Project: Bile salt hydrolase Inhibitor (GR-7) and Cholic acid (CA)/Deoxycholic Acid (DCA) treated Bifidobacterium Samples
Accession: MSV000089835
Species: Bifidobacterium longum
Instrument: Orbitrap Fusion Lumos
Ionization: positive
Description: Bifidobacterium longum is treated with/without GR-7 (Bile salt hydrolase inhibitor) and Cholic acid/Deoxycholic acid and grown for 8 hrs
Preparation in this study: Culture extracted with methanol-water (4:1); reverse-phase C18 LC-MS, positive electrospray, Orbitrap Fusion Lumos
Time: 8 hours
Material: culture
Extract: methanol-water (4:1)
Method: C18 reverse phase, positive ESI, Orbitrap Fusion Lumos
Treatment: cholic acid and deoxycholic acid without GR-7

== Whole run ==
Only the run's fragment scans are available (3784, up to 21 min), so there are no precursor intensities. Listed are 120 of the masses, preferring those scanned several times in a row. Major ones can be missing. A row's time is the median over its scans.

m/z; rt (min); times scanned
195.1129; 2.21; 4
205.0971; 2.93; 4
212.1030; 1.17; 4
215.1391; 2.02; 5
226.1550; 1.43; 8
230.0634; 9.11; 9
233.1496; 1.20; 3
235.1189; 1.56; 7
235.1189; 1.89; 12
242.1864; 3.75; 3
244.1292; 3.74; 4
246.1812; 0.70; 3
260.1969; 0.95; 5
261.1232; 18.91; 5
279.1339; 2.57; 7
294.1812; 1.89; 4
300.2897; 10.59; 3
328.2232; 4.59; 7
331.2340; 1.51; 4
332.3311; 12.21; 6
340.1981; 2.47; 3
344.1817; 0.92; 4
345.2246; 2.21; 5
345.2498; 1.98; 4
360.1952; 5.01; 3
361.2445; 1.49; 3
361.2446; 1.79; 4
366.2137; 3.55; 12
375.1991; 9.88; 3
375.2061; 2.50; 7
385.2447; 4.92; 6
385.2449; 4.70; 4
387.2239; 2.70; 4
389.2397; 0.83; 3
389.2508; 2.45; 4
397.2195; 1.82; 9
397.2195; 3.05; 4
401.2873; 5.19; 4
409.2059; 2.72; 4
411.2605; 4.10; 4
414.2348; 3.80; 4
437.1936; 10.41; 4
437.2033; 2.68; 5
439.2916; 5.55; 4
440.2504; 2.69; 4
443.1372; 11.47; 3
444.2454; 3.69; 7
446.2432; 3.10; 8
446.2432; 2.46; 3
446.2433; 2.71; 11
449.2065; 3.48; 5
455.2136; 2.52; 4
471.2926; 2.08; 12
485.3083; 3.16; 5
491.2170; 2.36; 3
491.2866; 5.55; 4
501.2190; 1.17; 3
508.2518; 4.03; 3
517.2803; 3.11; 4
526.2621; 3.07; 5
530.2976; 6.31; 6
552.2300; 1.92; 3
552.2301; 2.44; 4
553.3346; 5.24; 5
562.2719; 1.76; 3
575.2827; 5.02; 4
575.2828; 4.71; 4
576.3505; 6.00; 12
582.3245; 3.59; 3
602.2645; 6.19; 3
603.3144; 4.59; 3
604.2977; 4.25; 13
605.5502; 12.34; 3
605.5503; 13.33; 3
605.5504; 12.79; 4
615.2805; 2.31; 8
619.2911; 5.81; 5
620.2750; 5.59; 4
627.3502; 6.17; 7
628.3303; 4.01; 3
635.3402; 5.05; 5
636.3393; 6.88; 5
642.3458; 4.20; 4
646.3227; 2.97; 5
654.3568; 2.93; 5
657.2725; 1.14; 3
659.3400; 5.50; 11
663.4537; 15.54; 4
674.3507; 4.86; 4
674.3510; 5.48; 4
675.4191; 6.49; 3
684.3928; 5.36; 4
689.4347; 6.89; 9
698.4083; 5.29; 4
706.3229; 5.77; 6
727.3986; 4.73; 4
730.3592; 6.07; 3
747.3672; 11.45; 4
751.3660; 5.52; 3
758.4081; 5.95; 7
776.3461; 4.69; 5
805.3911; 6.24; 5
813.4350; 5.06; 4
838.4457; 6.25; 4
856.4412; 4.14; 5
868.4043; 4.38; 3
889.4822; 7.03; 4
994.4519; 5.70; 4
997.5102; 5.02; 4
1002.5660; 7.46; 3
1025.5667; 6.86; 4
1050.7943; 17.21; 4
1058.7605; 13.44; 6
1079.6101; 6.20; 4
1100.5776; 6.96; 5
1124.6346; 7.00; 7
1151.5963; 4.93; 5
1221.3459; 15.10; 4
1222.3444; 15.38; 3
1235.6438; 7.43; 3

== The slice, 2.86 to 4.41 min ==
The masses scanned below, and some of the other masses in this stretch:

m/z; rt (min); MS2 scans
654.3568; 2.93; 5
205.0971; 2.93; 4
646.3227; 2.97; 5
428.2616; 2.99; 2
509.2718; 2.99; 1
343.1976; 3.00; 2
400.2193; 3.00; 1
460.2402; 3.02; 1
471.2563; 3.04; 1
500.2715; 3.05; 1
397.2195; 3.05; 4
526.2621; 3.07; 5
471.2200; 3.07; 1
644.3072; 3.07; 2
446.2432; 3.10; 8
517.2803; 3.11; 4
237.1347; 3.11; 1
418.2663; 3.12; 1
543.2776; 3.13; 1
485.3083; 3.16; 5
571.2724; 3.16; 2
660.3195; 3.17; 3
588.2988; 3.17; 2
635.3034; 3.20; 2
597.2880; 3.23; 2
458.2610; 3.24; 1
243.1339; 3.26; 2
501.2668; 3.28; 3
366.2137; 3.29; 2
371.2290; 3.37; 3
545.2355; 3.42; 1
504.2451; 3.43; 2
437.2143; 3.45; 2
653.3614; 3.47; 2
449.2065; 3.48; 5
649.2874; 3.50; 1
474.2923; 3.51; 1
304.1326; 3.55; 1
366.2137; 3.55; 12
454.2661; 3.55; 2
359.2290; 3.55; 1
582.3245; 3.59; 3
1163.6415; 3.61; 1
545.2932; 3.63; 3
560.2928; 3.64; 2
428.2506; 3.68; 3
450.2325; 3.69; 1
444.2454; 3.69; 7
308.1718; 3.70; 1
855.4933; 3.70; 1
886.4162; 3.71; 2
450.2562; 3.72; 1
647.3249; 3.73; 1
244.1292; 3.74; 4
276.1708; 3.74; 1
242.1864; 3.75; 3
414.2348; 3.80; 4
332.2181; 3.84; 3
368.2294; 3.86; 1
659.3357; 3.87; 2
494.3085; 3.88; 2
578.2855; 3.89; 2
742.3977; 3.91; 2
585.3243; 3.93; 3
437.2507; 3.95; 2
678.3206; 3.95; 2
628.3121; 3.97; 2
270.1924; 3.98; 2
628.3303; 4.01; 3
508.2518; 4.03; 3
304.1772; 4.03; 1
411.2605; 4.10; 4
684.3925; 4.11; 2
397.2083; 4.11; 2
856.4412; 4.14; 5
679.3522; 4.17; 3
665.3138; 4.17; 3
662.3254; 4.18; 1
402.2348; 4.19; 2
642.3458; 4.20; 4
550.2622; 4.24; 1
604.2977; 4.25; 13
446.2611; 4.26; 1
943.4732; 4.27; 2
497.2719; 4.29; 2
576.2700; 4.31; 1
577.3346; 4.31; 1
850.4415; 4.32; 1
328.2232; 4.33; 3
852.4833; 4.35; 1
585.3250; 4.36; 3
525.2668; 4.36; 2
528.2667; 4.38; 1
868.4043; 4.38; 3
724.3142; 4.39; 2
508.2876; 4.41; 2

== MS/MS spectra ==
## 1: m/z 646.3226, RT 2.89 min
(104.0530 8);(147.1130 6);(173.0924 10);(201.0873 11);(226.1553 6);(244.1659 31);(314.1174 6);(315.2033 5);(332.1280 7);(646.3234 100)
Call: [M+H]+ of C27H47N7O9S; probably CSCCC(NC(=O)C(C)NC(=O)C(N)CCC(=O)O)C(=O)NC(C)C(=O)N1CCCC1C(=O)NC(CCCCN)C(=O)O or a near isomer. (p = 0.74). Class: Polypeptides.
Fragment ions:
104.0530 = C4H10NS+
147.1130 = C6H15N2O2+
173.0924 = C7H13N2O3+
226.1553 = C11H20N3O2+
244.1659 = C11H22N3O3+
646.3234 = C27H48N7O9S+ precursor

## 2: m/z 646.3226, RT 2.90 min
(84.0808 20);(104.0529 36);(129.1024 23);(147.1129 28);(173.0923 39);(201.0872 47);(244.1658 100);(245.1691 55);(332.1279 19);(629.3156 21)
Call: Ion C27H48N7O9S+, likely [M+H]+ of C27H47N7O9S; structure open. (p = 0.99). Class: Polypeptides.
Ranked candidates for C27H47N7O9S [M+H]+:
CSCCC(NC(=O)C(C)NC(=O)C(N)CCC(=O)O)C(=O)NC(C)C(=O)N1CCCC1C(=O)NC(CCCCN)C(=O)O: 0.49
not listed: 0.51
Fragment ions:
84.0808 = C5H10N+
104.0529 = C4H10NS+
129.1024 = C6H13N2O+
147.1129 = C6H15N2O2+
173.0923 = C7H13N2O3+
244.1658 = C11H22N3O3+

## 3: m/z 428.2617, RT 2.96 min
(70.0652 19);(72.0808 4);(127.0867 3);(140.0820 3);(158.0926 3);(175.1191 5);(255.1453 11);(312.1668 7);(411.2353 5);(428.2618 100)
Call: Ion C18H34N7O5+, likely [M+H]+ of C18H33N7O5; structure open. (p = 0.97). Class: Polypeptides.
Fragment ions:
70.0652 = C4H8N+
72.0808 = C4H10N+
127.0867 = C6H11N2O+
140.0820 = C6H10N3O+
158.0926 = C6H12N3O2+
175.1191 = C6H15N4O2+
255.1453 = C11H19N4O3+
312.1668 = C13H22N5O4+
411.2353 = C18H31N6O5+ (NH3 lost)
428.2618 = C18H34N7O5+ precursor

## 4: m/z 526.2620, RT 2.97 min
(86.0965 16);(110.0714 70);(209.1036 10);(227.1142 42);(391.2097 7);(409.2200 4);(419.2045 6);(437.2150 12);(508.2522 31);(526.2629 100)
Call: Ion C22H36N7O8+, likely [M+H]+ of C22H35N7O8; structure open. (p = 0.98). Class: Polypeptides.
Ranked candidates for C22H35N7O8 [M+H]+:
CCC(C)C(NC(=O)CNC(=O)C(N)CCC(=O)O)C(=O)NC(Cc1cnc[nH]1)C(=O)NC(C)C(=O)O (in silico): 0.14
CC(C)CC(NC(=O)CNC(=O)C(N)CCC(=O)O)C(=O)NC(Cc1cnc[nH]1)C(=O)NC(C)C(=O)O: 0.08
not listed: 0.78
Fragment ions:
86.0965 = C5H12N+
110.0714 = C5H8N3+
209.1036 = C9H13N4O2+
227.1142 = C9H15N4O3+
508.2522 = C22H34N7O7+ (H2O lost)
526.2629 = C22H36N7O8+ precursor

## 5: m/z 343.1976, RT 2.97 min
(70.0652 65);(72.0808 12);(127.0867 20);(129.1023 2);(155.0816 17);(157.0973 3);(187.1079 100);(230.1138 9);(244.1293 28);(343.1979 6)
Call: Ion C15H27N4O5+, likely [M+H]+ of C15H26N4O5; structure open. (p = 0.98). Class: Polypeptides.
Ranked candidates for C15H26N4O5 [M+H]+:
CC(NC(=O)C1CCCN1C(=O)CNC(=O)C(N)C(C)C)C(=O)O (in silico): 0.23
not listed: 0.77
Fragment ions:
70.0652 = C4H8N+
72.0808 = C4H10N+
127.0867 = C6H11N2O+
155.0816 = C7H11N2O2+
187.1079 = C8H15N2O3+
230.1138 = C9H16N3O4+
244.1293 = C10H18N3O4+ (C5H9NO lost)
343.1979 = C15H27N4O5+ precursor

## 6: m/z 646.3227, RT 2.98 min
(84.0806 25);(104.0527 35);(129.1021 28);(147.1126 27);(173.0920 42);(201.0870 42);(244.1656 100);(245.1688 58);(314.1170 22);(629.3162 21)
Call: Ion C27H48N7O9S+, likely [M+H]+ of C27H47N7O9S; structure open. (p = 0.99). Class: Polypeptides.
Ranked candidates for C27H47N7O9S [M+H]+:
CSCCC(NC(=O)C(C)NC(=O)C(N)CCC(=O)O)C(=O)NC(C)C(=O)N1CCCC1C(=O)NC(CCCCN)C(=O)O: 0.49
not listed: 0.51
Fragment ions:
84.0806 = C5H10N+
104.0527 = C4H10NS+
129.1021 = C6H13N2O+
147.1126 = C6H15N2O2+
173.0920 = C7H13N2O3+
201.0870 = C8H13N2O4+
244.1656 = C11H22N3O3+
245.1688 = C12H25N2OS+

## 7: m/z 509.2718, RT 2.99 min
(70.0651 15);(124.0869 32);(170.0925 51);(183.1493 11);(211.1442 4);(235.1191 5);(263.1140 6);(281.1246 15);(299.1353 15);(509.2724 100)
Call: Ion C23H37N6O7+, likely [M+H]+ of C23H36N6O7; structure open. (p = 0.92). Class: Polypeptides.
Ranked candidates for C23H36N6O7 [M+H]+:
CCC(C)C(NC(=O)C1CCCN1)C(=O)NC(CCC(=O)O)C(=O)NC(Cc1cn(C)cn1)C(=O)O (in silico): 0.16
CC(C)CC(NC(=O)C1CCCN1)C(=O)NC(CCC(=O)O)C(=O)NC(Cc1cn(C)cn1)C(=O)O (in silico): 0.05
not listed: 0.79
Fragment ions:
70.0651 = C4H8N+
124.0869 = C6H10N3+
170.0925 = C7H12N3O2+
183.1493 = C10H19N2O+
211.1442 = C11H19N2O2+
235.1191 = C11H15N4O2+
263.1140 = C12H15N4O3+
281.1246 = C12H17N4O4+
299.1353 = C12H19N4O5+
509.2724 = C23H37N6O7+ precursor

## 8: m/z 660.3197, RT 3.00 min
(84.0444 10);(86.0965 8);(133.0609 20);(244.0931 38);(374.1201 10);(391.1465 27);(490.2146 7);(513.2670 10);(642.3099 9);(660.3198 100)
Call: Ion C27H46N7O12+, likely [M+H]+ of C27H45N7O12; structure open. (p = 0.99). Class: Polypeptides.
Fragment ions:
84.0444 = C4H6NO+
86.0965 = C5H12N+
133.0609 = C4H9N2O3+
391.1465 = C14H23N4O9+
490.2146 = C19H32N5O10+
513.2670 = C22H37N6O8+
642.3099 = C27H44N7O11+ (H2O lost)
660.3198 = C27H46N7O12+ precursor

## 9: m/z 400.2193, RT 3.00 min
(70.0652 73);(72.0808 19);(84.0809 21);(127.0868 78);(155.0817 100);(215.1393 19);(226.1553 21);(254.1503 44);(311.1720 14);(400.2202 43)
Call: Ion C17H30N5O6+, likely [M+H]+ of C17H29N5O6; structure open. (p = 1.00). Class: Polypeptides.
Ranked candidates for C17H29N5O6 [M+H]+:
CC(NC(=O)CNC(=O)C(NC(=O)C1CCCN1C(=O)CN)C(C)C)C(=O)O (in silico): 0.15
CC(C)C(NC(=O)C1CCCN1C(=O)CN)C(=O)NC(CCC(N)=O)C(=O)O (in silico): 0.03
not listed: 0.82
Fragment ions:
70.0652 = C4H8N+
72.0808 = C4H10N+
84.0809 = C5H10N+
127.0868 = C6H11N2O+
155.0817 = C7H11N2O2+
215.1393 = C10H19N2O3+
226.1553 = C11H20N3O2+
254.1503 = C12H20N3O3+
311.1720 = C14H23N4O4+ (C3H7NO2 lost)
400.2202 = C17H30N5O6+ precursor

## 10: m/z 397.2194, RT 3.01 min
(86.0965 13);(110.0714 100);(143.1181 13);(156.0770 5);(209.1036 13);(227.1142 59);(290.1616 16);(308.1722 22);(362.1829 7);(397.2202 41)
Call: Ion C17H29N6O5+, likely [M+H]+ of C17H28N6O5; structure open. (p = 1.00). Class: Polypeptides.
Ranked candidates for C17H28N6O5 [M+H]+:
CC(C)CC(NC(=O)CN)C(=O)NC(Cc1cnc[nH]1)C(=O)NC(C)C(=O)O (in silico): 0.12
CCC(C)C(NC(=O)CN)C(=O)NC(Cc1cnc[nH]1)C(=O)NC(C)C(=O)O (in silico): 0.10
not listed: 0.78
Fragment ions:
86.0965 = C5H12N+
110.0714 = C5H8N3+
143.1181 = C7H15N2O+
156.0770 = C6H10N3O2+
209.1036 = C9H13N4O2+
227.1142 = C9H15N4O3+
290.1616 = C14H20N5O2+
308.1722 = C14H22N5O3+ (C3H7NO2 lost)
362.1829 = C17H24N5O4+ (H2O + NH3 lost)
397.2202 = C17H29N6O5+ precursor

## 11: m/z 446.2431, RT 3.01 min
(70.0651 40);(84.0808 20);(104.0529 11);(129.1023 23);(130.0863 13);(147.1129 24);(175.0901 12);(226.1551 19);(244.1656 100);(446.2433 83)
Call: Ion C19H36N5O5S+, likely [M+H]+ of C19H35N5O5S; structure open. (p = 0.99). Class: Polypeptides.
Ranked candidates for C19H35N5O5S [M+H]+:
CSCCC(N)C(=O)NC(C)C(=O)N1CCCC1C(=O)NC(CCCCN)C(=O)O (in silico): 0.23
not listed: 0.77
Fragment ions:
70.0651 = C4H8N+
84.0808 = C5H10N+
104.0529 = C4H10NS+
129.1023 = C6H13N2O+
130.0863 = C6H12NO2+
147.1129 = C6H15N2O2+
175.0901 = C7H15N2OS+
226.1551 = C11H20N3O2+
244.1656 = C11H22N3O3+
446.2433 = C19H36N5O5S+ precursor

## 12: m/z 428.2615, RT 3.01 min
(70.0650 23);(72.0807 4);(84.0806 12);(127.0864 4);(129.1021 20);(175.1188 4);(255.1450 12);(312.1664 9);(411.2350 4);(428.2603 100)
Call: Ion C18H34N7O5+, likely [M+H]+ of C18H33N7O5; structure open. (p = 0.95). Class: Polypeptides.
Fragment ions:
70.0650 = C4H8N+
72.0807 = C4H10N+
84.0806 = C5H10N+
127.0864 = C6H11N2O+
129.1021 = C6H13N2O+
175.1188 = C6H15N4O2+
255.1450 = C11H19N4O3+
312.1664 = C13H22N5O4+
411.2350 = C18H31N6O5+ (NH3 lost)
428.2603 = C18H34N7O5+ precursor

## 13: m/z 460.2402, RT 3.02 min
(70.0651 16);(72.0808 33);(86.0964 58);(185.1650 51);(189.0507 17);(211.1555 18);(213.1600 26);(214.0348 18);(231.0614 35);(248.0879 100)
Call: Ion C19H34N5O8+, likely [M+H]+ of C19H33N5O8; structure open. (p = 0.97). Class: Polypeptides.
Ranked candidates for C19H33N5O8 [M+H]+:
CCC(C)C(NC(=O)C(N)C(C)C)C(=O)NC(CC(N)=O)C(=O)NC(CC(=O)O)C(=O)O (in silico): 0.15
CC(C)CC(NC(=O)C(N)C(C)C)C(=O)NC(CC(N)=O)C(=O)NC(CC(=O)O)C(=O)O (in silico): 0.03
not listed: 0.82
Fragment ions:
70.0651 = C4H8N+
72.0808 = C4H10N+
86.0964 = C5H12N+
185.1650 = C10H21N2O+
189.0507 = C6H9N2O5+
211.1555 = C10H19N4O+
213.1600 = C11H21N2O2+
231.0614 = C8H11N2O6+
248.0879 = C8H14N3O6+

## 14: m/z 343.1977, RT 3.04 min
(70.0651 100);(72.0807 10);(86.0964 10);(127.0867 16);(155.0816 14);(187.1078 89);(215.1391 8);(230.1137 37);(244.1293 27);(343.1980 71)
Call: Ion C15H27N4O5+, likely [M+H]+ of C15H26N4O5; structure open. (p = 0.95). Class: Polypeptides.
Ranked candidates for C15H26N4O5 [M+H]+:
CC(NC(=O)C1CCCN1C(=O)CNC(=O)C(N)C(C)C)C(=O)O (in silico): 0.23
not listed: 0.77
Fragment ions:
70.0651 = C4H8N+
72.0807 = C4H10N+
86.0964 = C5H12N+
127.0867 = C6H11N2O+
155.0816 = C7H11N2O2+
187.1078 = C8H15N2O3+
215.1391 = C10H19N2O3+
230.1137 = C9H16N3O4+
244.1293 = C10H18N3O4+ (C5H9NO lost)
343.1980 = C15H27N4O5+ precursor

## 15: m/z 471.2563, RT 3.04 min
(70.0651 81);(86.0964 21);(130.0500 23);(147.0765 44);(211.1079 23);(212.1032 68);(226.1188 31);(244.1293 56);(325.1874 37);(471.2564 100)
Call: Ion C20H35N6O7+, likely [M+H]+ of C20H34N6O7; structure open. (p = 0.99). Class: Polypeptides.
Fragment ions:
70.0651 = C4H8N+
86.0964 = C5H12N+
130.0500 = C5H8NO3+
147.0765 = C5H11N2O3+
211.1079 = C10H15N2O3+
212.1032 = C9H14N3O3+
226.1188 = C10H16N3O3+
244.1293 = C10H18N3O4+
325.1874 = C15H25N4O4+
471.2564 = C20H35N6O7+ precursor

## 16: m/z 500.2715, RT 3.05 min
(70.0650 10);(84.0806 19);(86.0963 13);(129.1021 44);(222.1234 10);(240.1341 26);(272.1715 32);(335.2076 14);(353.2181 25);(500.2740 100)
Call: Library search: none. Tentative formulas, best first: C22H38N5O8+, score 0.67. If right, neutral C22H37N5O8, [M+H]+. Assuming C22H38N5O8+: assigned ions: 353.2181 C17H29N4O4+, 335.2076 C17H27N4O3+, 272.1715 C11H22N5O3+, 240.1341 C11H18N3O3+, 222.1234 C11H16N3O2+, 129.1021 C6H13N2O+, 86.0963 C5H12N+, 84.0806 C5H10N+, 70.0650 C4H8N+.

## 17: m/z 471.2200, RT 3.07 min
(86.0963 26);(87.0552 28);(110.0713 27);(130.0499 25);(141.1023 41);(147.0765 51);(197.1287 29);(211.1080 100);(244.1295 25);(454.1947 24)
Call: Ion C19H31N6O8+, likely [M+H]+ of C19H30N6O8; structure open. (p = 0.95).
Fragment ions:
86.0963 = C5H12N+
87.0552 = C3H7N2O+
110.0713 = C5H8N3+
130.0499 = C5H8NO3+
141.1023 = C7H13N2O+
147.0765 = C5H11N2O3+
197.1287 = C10H17N2O2+
211.1080 = C10H15N2O3+
244.1295 = C10H18N3O4+

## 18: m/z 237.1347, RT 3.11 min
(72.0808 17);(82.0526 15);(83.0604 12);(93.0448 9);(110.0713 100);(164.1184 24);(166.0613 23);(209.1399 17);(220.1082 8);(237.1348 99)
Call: Composition C11H17N4O2+; not identified further. (p = 1.00). Class: Carboxylic acids and derivatives.
Fragment ions:
72.0808 = C4H10N+
83.0604 = C4H7N2+
93.0448 = C5H5N2+
110.0713 = C5H8N3+
164.1184 = C9H14N3+ (C2H3NO2 lost)
166.0613 = C7H8N3O2+ (C4H9N lost)
209.1399 = C10H17N4O+ (CO lost)
220.1082 = C11H14N3O2+ (NH3 lost)
237.1348 = C11H17N4O2+ precursor

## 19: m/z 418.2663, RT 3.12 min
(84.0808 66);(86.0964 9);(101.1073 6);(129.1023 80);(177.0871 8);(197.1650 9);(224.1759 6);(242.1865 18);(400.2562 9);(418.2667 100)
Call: Ion C18H36N5O6+, likely [M+H]+ of C18H35N5O6; structure open. (p = 1.00). Class: Polypeptides.
Fragment ions:
84.0808 = C5H10N+
86.0964 = C5H12N+
101.1073 = C5H13N2+
129.1023 = C6H13N2O+
177.0871 = C6H13N2O4+
197.1650 = C11H21N2O+
224.1759 = C12H22N3O+
242.1865 = C12H24N3O2+
400.2562 = C18H34N5O5+ (H2O lost)
418.2667 = C18H36N5O6+ precursor

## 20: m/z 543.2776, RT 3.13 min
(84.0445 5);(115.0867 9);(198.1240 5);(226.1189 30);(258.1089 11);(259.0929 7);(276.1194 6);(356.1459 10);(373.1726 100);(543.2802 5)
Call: Ion C23H39N6O9+, likely [M+H]+ of C23H38N6O9; structure open. (p = 1.00).
Ranked candidates for C23H38N6O9 [M+H]+:
CCC(C)C(NC(=O)CN)C(=O)N1CCCC1C(=O)NC(CCC(N)=O)C(=O)NC(CCC(=O)O)C(=O)O (in silico): 0.12
CC(C)CC(NC(=O)CN)C(=O)N1CCCC1C(=O)NC(CCC(N)=O)C(=O)NC(CCC(=O)O)C(=O)O (in silico): 0.09
not listed: 0.79
Fragment ions:
84.0445 = C4H6NO+
115.0867 = C5H11N2O+
198.1240 = C9H16N3O2+
226.1189 = C10H16N3O3+
258.1089 = C10H16N3O5+
276.1194 = C10H18N3O6+
373.1726 = C17H27NO8+•
543.2802 = C23H39N6O9+ precursor

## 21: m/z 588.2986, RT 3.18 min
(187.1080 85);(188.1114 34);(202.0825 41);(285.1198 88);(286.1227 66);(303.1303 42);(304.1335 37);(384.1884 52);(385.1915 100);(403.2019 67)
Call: Ion C24H42N7O10+, likely [M+H]+ of C24H41N7O10; structure open. (p = 0.81).
Fragment ions:
187.1080 = C8H15N2O3+
285.1198 = C11H17N4O5+
286.1227 = C20H16NO+
303.1303 = C11H19N4O6+

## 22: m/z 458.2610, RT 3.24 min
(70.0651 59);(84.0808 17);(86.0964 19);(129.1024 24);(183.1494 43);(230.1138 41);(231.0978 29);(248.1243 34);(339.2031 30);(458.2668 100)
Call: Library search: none. Tentative formulas, best first: C20H36N5O7+, score 0.74. If right, neutral C20H35N5O7, [M+H]+. Assuming C20H36N5O7+: assigned ions: 339.2031 C16H27N4O4+, 248.1243 C9H18N3O5+, 231.0978 C9H15N2O5+, 230.1138 C9H16N3O4+, 183.1494 C10H19N2O+, 129.1024 C6H13N2O+, 86.0964 C5H12N+, 84.0808 C5H10N+, 70.0651 C4H8N+.

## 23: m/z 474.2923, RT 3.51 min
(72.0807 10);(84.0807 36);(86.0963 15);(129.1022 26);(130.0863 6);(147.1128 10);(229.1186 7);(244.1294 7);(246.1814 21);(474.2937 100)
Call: Ion C21H40N5O7+, likely [M+H]+ of C21H39N5O7; structure open. (p = 0.84).
Ranked candidates for C21H39N5O7 [M+H]+:
CC(C)CC(N)C(=O)NC(CC(=O)O)C(=O)NC(CCCCN)C(=O)NC(C(=O)O)C(C)C (in silico): 0.05
CC(C)CC(N)C(=O)NC(CC(=O)O)C(=O)NC(C(=O)NC(CCCCN)C(=O)O)C(C)C (in silico): 0.05
not listed: 0.90
Fragment ions:
72.0807 = C4H10N+
84.0807 = C5H10N+
86.0963 = C5H12N+
129.1022 = C6H13N2O+
130.0863 = C6H12NO2+
147.1128 = C6H15N2O2+
229.1186 = C10H17N2O4+
244.1294 = C10H18N3O4+
246.1814 = C11H24N3O3+
474.2937 = C21H40N5O7+ precursor

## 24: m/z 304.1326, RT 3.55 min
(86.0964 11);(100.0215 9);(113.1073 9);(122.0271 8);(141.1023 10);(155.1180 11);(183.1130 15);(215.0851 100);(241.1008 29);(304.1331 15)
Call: Ion C12H22N3O4S+, likely [M+H]+ of C12H21N3O4S; structure open. (p = 0.83). Class: Carboxylic acids and derivatives.
Ranked candidates for C12H21N3O4S [M+H]+:
CC(C)CC1NC(=O)C(CSCC(N)C(=O)O)NC1=O (in silico): 0.11
not listed: 0.89
Fragment ions:
86.0964 = C5H12N+
100.0215 = C4H6NS+
113.1073 = C6H13N2+
122.0271 = C3H8NO2S+
141.1023 = C7H13N2O+
155.1180 = C8H15N2O+
183.1130 = C9H15N2O2+
215.0851 = C9H15N2O2S+ (C3H7NO2 lost)
241.1008 = C11H17N2O2S+ (CH5NO2 lost)
304.1331 = C12H22N3O4S+ precursor

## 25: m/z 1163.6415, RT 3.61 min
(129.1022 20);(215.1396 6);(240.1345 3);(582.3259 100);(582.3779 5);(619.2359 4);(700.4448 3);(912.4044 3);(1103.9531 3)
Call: Ion formula probably C52H87N14O16+. Another ion of the same compound would help confirm this. Some main peaks are unassigned, so the spectrum may be mixed.

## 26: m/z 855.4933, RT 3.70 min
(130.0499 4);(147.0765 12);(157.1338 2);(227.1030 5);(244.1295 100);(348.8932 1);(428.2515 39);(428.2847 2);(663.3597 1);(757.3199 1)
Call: Ion C38H67N10O12+, likely [2M+H]+ of C19H33N5O6; structure open. (p = 0.87). Class: Polypeptides. Another ion of the same compound would help confirm this.
Fragment ions:
147.0765 = C5H11N2O3+
428.2515 = C20H30N9O2+

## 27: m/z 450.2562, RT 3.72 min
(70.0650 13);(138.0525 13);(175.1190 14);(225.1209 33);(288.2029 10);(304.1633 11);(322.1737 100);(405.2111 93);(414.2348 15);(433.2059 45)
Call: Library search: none. No confident formula. Neutral losses: 2 H2O to 414.2348. Small ions: 70.0650 C4H8N+.

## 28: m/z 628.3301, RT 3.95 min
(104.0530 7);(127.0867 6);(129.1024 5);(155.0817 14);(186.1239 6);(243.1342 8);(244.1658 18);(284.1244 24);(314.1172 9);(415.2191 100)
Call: Ion C27H46N7O10+, likely [M+H]+ of C27H45N7O10; structure open. This scan alone may not settle the call. (p = 0.92).
Fragment ions:
127.0867 = C6H11N2O+
129.1024 = C6H13N2O+
155.0817 = C7H11N2O2+
186.1239 = C8H16N3O2+
244.1658 = C11H22N3O3+
314.1172 = C21H16NO2+
415.2191 = C18H31N4O7+

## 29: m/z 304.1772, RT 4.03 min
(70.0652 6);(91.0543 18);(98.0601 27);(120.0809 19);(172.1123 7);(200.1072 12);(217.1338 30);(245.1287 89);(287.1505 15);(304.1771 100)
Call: [M+H]+ of C15H21N5O2; probably N=C(N)NCCCC1NC(=O)C(Cc2ccccc2)NC1=O or a near isomer. (p = 0.74). Class: Carboxylic acids and derivatives.
Fragment ions:
70.0652 = C4H8N+
91.0543 = C7H7+
98.0601 = C5H8NO+
120.0809 = C8H10N+
172.1123 = C12H14N+
200.1072 = C13H14NO+
217.1338 = C13H17N2O+ (C2H5N3O lost)
245.1287 = C14H17N2O2+ (CH5N3 lost)
287.1505 = C15H19N4O2+ (NH3 lost)
304.1771 = C15H22N5O2+ precursor

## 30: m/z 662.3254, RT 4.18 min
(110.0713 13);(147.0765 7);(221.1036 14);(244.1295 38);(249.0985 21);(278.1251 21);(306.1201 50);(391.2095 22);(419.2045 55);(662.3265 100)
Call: Ion C29H44N9O9+, likely [M+H]+ of C29H43N9O9; structure open. (p = 0.75).
Ranked candidates for C29H43N9O9 [M+H]+:
CCC(C)C(NC(=O)CNC(=O)C(Cc1cnc[nH]1)NC(=O)C1CCC(=O)N1)C(=O)N1CCCC1C(=O)NC(CCC(N)=O)C(=O)O (in silico): 0.08
CC(C)CC(NC(=O)CNC(=O)C(Cc1cnc[nH]1)NC(=O)C1CCC(=O)N1)C(=O)N1CCCC1C(=O)NC(CCC(N)=O)C(=O)O (in silico): 0.05
not listed: 0.87
Fragment ions:
110.0713 = C5H8N3+
147.0765 = C5H11N2O3+
221.1036 = C10H13N4O2+
249.0985 = C11H13N4O3+
278.1251 = C12H16N5O3+
662.3265 = C29H44N9O9+ precursor

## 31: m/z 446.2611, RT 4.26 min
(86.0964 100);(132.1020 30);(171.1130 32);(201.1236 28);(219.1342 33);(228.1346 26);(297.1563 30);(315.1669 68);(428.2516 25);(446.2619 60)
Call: Ion formula probably C19H36N5O7+. (p = 0.69).
Fragment ions:
86.0964 = C5H12N+
132.1020 = C6H14NO2+
171.1130 = C8H15N2O2+
201.1236 = C9H17N2O3+
219.1342 = C9H19N2O4+
228.1346 = C10H18N3O3+
297.1563 = C13H21N4O4+
446.2619 = C19H36N5O7+ precursor

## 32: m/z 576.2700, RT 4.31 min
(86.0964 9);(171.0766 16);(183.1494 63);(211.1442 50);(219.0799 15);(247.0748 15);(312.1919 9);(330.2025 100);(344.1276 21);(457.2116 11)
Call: Ion formula probably C24H42N5O9S+. (p = 0.51).
Fragment ions:
86.0964 = C5H12N+
171.0766 = C7H11N2O3+
183.1494 = C10H19N2O+
211.1442 = C11H19N2O2+
312.1919 = C15H26N3O4+
330.2025 = C15H28N3O5+
344.1276 = C14H22N3O5S+
457.2116 = C20H33N4O6S+

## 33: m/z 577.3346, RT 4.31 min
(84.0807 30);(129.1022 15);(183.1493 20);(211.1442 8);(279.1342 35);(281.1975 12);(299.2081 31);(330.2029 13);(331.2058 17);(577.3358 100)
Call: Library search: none. No confident formula. Small ions: 129.1022 C6H13N2O+, 84.0807 C5H10N+. Commonly read as 84.0807 (lysine or pipecolate immonium), though other structures fit.

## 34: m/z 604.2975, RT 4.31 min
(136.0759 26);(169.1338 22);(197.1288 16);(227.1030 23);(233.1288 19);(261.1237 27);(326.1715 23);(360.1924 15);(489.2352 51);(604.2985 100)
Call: [M+H]+ of C29H41N5O9; probably beta-casochemotide-1, CC(C)C(NC(=O)C1CCCN1C(=O)C(N)Cc1ccc(O)cc1)C(=O)NC(CCC(=O)O)C(=O)N1CCCC1C(=O)O or a near isomer. (p = 0.79). Class: Polypeptides.
Fragment ions:
136.0759 = C8H10NO+
169.1338 = C9H17N2O+
197.1288 = C10H17N2O2+
227.1030 = C10H15N2O4+
233.1288 = C13H17N2O2+
261.1237 = C14H17N2O3+
326.1715 = C15H24N3O5+
604.2985 = C29H42N5O9+ precursor

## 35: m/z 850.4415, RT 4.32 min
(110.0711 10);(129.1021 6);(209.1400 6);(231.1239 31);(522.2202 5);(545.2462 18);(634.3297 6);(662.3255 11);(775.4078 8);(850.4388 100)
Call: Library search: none. No confident formula. Neutral losses: C2H5NO2 to 775.4078. Small ions: 129.1021 C6H13N2O+, 110.0711 C5H8N3+. Commonly read as 110.0711 (histidine immonium), though other structures fit.

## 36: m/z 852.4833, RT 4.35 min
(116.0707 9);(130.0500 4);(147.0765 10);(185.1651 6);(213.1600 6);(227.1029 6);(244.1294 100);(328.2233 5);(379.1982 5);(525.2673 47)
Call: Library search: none. No confident formula. Small ions: 147.0765 C5H11N2O3+, 116.0707 C5H10NO2+.

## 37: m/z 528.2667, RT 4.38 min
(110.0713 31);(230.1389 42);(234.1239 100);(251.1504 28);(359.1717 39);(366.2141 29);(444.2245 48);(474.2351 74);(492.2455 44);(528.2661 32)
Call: Ion C23H38N5O9+, likely [M+H]+ of C23H37N5O9; structure open. (p = 0.80).
Ranked candidates for C23H37N5O9 [M+H]+:
CC(C)CC(NCC(=O)C(O)C(O)C(O)CO)C(=O)NC(Cc1cnc[nH]1)C(=O)N1CCCC1C(=O)O (in silico): 0.17
CCC(C)C(NCC(=O)C(O)C(O)C(O)CO)C(=O)NC(Cc1cnc[nH]1)C(=O)N1CCCC1C(=O)O (in silico): 0.03
not listed: 0.80
Fragment ions:
110.0713 = C5H8N3+
234.1239 = C12H16N3O2+
251.1504 = C12H19N4O2+
359.1717 = C20H25NO5+•
366.2141 = C17H28N5O4+
444.2245 = C22H30N5O5+
474.2351 = C23H32N5O6+ (3 H2O lost)
492.2455 = C23H34N5O7+ (2 H2O lost)
528.2661 = C23H38N5O9+ precursor

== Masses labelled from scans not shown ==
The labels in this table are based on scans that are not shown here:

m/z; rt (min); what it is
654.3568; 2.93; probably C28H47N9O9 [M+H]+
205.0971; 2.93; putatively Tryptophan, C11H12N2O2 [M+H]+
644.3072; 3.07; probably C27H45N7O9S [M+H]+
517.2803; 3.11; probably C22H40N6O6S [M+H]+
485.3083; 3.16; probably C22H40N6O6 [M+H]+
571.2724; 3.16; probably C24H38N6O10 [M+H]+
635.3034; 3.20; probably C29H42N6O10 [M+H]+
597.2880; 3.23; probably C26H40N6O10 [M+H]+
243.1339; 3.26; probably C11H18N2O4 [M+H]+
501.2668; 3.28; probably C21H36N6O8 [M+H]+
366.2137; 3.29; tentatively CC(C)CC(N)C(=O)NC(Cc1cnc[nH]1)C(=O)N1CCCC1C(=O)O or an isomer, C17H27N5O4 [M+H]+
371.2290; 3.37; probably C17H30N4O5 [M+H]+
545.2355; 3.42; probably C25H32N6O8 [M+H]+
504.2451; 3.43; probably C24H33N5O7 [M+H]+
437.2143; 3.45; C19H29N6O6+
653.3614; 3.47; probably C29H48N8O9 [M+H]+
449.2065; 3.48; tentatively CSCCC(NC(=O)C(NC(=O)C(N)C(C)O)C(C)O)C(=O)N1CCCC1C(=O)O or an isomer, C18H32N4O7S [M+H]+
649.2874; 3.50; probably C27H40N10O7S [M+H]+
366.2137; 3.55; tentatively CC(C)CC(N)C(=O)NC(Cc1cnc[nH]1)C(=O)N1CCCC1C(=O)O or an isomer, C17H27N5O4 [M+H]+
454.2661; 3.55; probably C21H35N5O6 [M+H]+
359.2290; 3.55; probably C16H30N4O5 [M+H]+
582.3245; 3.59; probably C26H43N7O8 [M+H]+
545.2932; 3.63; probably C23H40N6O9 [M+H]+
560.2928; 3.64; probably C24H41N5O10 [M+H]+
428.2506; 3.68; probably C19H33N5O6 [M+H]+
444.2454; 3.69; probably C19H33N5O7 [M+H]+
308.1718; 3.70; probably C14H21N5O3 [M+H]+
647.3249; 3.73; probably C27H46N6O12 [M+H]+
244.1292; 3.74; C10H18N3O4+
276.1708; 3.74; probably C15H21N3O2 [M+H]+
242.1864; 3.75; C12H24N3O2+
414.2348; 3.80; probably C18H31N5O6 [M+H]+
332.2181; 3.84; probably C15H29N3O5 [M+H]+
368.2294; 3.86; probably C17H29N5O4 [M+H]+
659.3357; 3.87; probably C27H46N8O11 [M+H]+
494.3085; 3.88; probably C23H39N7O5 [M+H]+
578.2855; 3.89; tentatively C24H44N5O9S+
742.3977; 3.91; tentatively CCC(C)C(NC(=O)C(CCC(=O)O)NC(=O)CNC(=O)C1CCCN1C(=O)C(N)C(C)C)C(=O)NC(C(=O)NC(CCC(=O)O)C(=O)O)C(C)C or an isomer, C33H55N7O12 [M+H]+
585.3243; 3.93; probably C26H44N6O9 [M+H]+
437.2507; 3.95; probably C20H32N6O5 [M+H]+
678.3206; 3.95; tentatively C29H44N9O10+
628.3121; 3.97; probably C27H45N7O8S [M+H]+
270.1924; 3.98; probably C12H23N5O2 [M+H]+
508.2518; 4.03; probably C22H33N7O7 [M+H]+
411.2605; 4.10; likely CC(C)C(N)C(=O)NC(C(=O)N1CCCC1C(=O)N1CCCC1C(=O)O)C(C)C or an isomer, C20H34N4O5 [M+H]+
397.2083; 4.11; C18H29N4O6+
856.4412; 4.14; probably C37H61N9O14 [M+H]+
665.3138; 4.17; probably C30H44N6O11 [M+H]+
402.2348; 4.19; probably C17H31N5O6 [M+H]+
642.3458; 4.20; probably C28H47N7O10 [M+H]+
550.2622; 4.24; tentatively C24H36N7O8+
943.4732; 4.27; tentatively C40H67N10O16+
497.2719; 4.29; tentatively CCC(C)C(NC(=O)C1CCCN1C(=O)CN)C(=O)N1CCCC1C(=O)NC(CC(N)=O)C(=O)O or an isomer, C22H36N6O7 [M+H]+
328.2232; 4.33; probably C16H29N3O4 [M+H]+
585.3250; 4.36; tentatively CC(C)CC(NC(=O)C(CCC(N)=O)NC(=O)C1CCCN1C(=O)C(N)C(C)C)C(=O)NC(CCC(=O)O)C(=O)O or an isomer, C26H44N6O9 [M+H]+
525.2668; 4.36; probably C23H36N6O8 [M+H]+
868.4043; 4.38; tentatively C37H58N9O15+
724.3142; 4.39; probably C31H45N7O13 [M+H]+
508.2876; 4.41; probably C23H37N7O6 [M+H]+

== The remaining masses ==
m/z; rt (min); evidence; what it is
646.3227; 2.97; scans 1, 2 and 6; likely CSCCC(NC(=O)C(C)NC(=O)C(N)CCC(=O)O)C(=O)NC(C)C(=O)N1CCCC1C(=O)NC(CCCCN)C(=O)O or an isomer, C27H47N7O9S [M+H]+
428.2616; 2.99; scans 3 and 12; probably C18H33N7O5 [M+H]+
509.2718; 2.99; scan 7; probably C23H36N6O7 [M+H]+
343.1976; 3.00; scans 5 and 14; probably C15H26N4O5 [M+H]+
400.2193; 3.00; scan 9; probably C17H29N5O6 [M+H]+
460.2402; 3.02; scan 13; probably C19H33N5O8 [M+H]+
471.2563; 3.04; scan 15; probably C20H34N6O7 [M+H]+
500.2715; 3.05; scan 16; unknown
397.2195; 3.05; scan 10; probably C17H28N6O5 [M+H]+
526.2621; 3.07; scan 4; probably C22H35N7O8 [M+H]+
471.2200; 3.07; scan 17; probably C19H30N6O8 [M+H]+
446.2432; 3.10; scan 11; probably C19H35N5O5S [M+H]+
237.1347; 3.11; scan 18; C11H17N4O2+
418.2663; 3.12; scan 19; probably C18H35N5O6 [M+H]+
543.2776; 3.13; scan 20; probably C23H38N6O9 [M+H]+
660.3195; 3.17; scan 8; probably C27H45N7O12 [M+H]+
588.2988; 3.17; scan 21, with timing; probably [M+NH4]+ of the molecule that gives 571.2724 (C24H38N6O10)
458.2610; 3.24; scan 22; unknown
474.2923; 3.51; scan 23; probably C21H39N5O7 [M+H]+
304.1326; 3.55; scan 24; probably C12H21N3O4S [M+H]+
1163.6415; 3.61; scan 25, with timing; probably [2M+H]+ of the molecule that gives 582.3245 (C26H43N7O8)
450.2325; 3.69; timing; probably [M+Na]+ of the molecule that gives 428.2506 (C19H33N5O6)
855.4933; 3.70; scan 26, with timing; probably [2M+H]+ of the molecule that gives 428.2506 (C19H33N5O6)
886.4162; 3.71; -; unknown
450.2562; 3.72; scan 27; unknown
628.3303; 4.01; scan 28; probably C27H45N7O10 [M+H]+
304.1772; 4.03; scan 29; likely N=C(N)NCCCC1NC(=O)C(Cc2ccccc2)NC1=O or an isomer, C15H21N5O2 [M+H]+
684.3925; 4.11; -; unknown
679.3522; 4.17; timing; probably [M+NH4]+ of the molecule that gives 662.3254 (C29H43N9O9)
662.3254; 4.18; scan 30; probably C29H43N9O9 [M+H]+
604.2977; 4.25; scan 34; likely beta-casochemotide-1 or an isomer, C29H41N5O9 [M+H]+
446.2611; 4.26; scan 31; tentatively C19H36N5O7+
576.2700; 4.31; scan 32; tentatively C24H42N5O9S+
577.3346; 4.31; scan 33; unknown
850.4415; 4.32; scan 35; unknown
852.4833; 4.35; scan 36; unknown
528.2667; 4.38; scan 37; probably C23H37N5O9 [M+H]+

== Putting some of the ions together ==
- At 3.16 min, 2 masses probably come from one molecule, C24H38N6O10: 571.2724 [M+H]+ and 588.2988 [M+NH4]+.
- At 3.59 min, 2 masses probably come from one molecule, C26H43N7O8: 582.3245 [M+H]+ and 1163.6415 [2M+H]+.
- At 3.68 min, 3 masses probably come from one molecule, C19H33N5O6: 428.2506 [M+H]+, 450.2325 [M+Na]+ and 855.4933 [2M+H]+.
- At 4.18 min, 2 masses probably come from one molecule, C29H43N9O9: 662.3254 [M+H]+ and 679.3522 [M+NH4]+.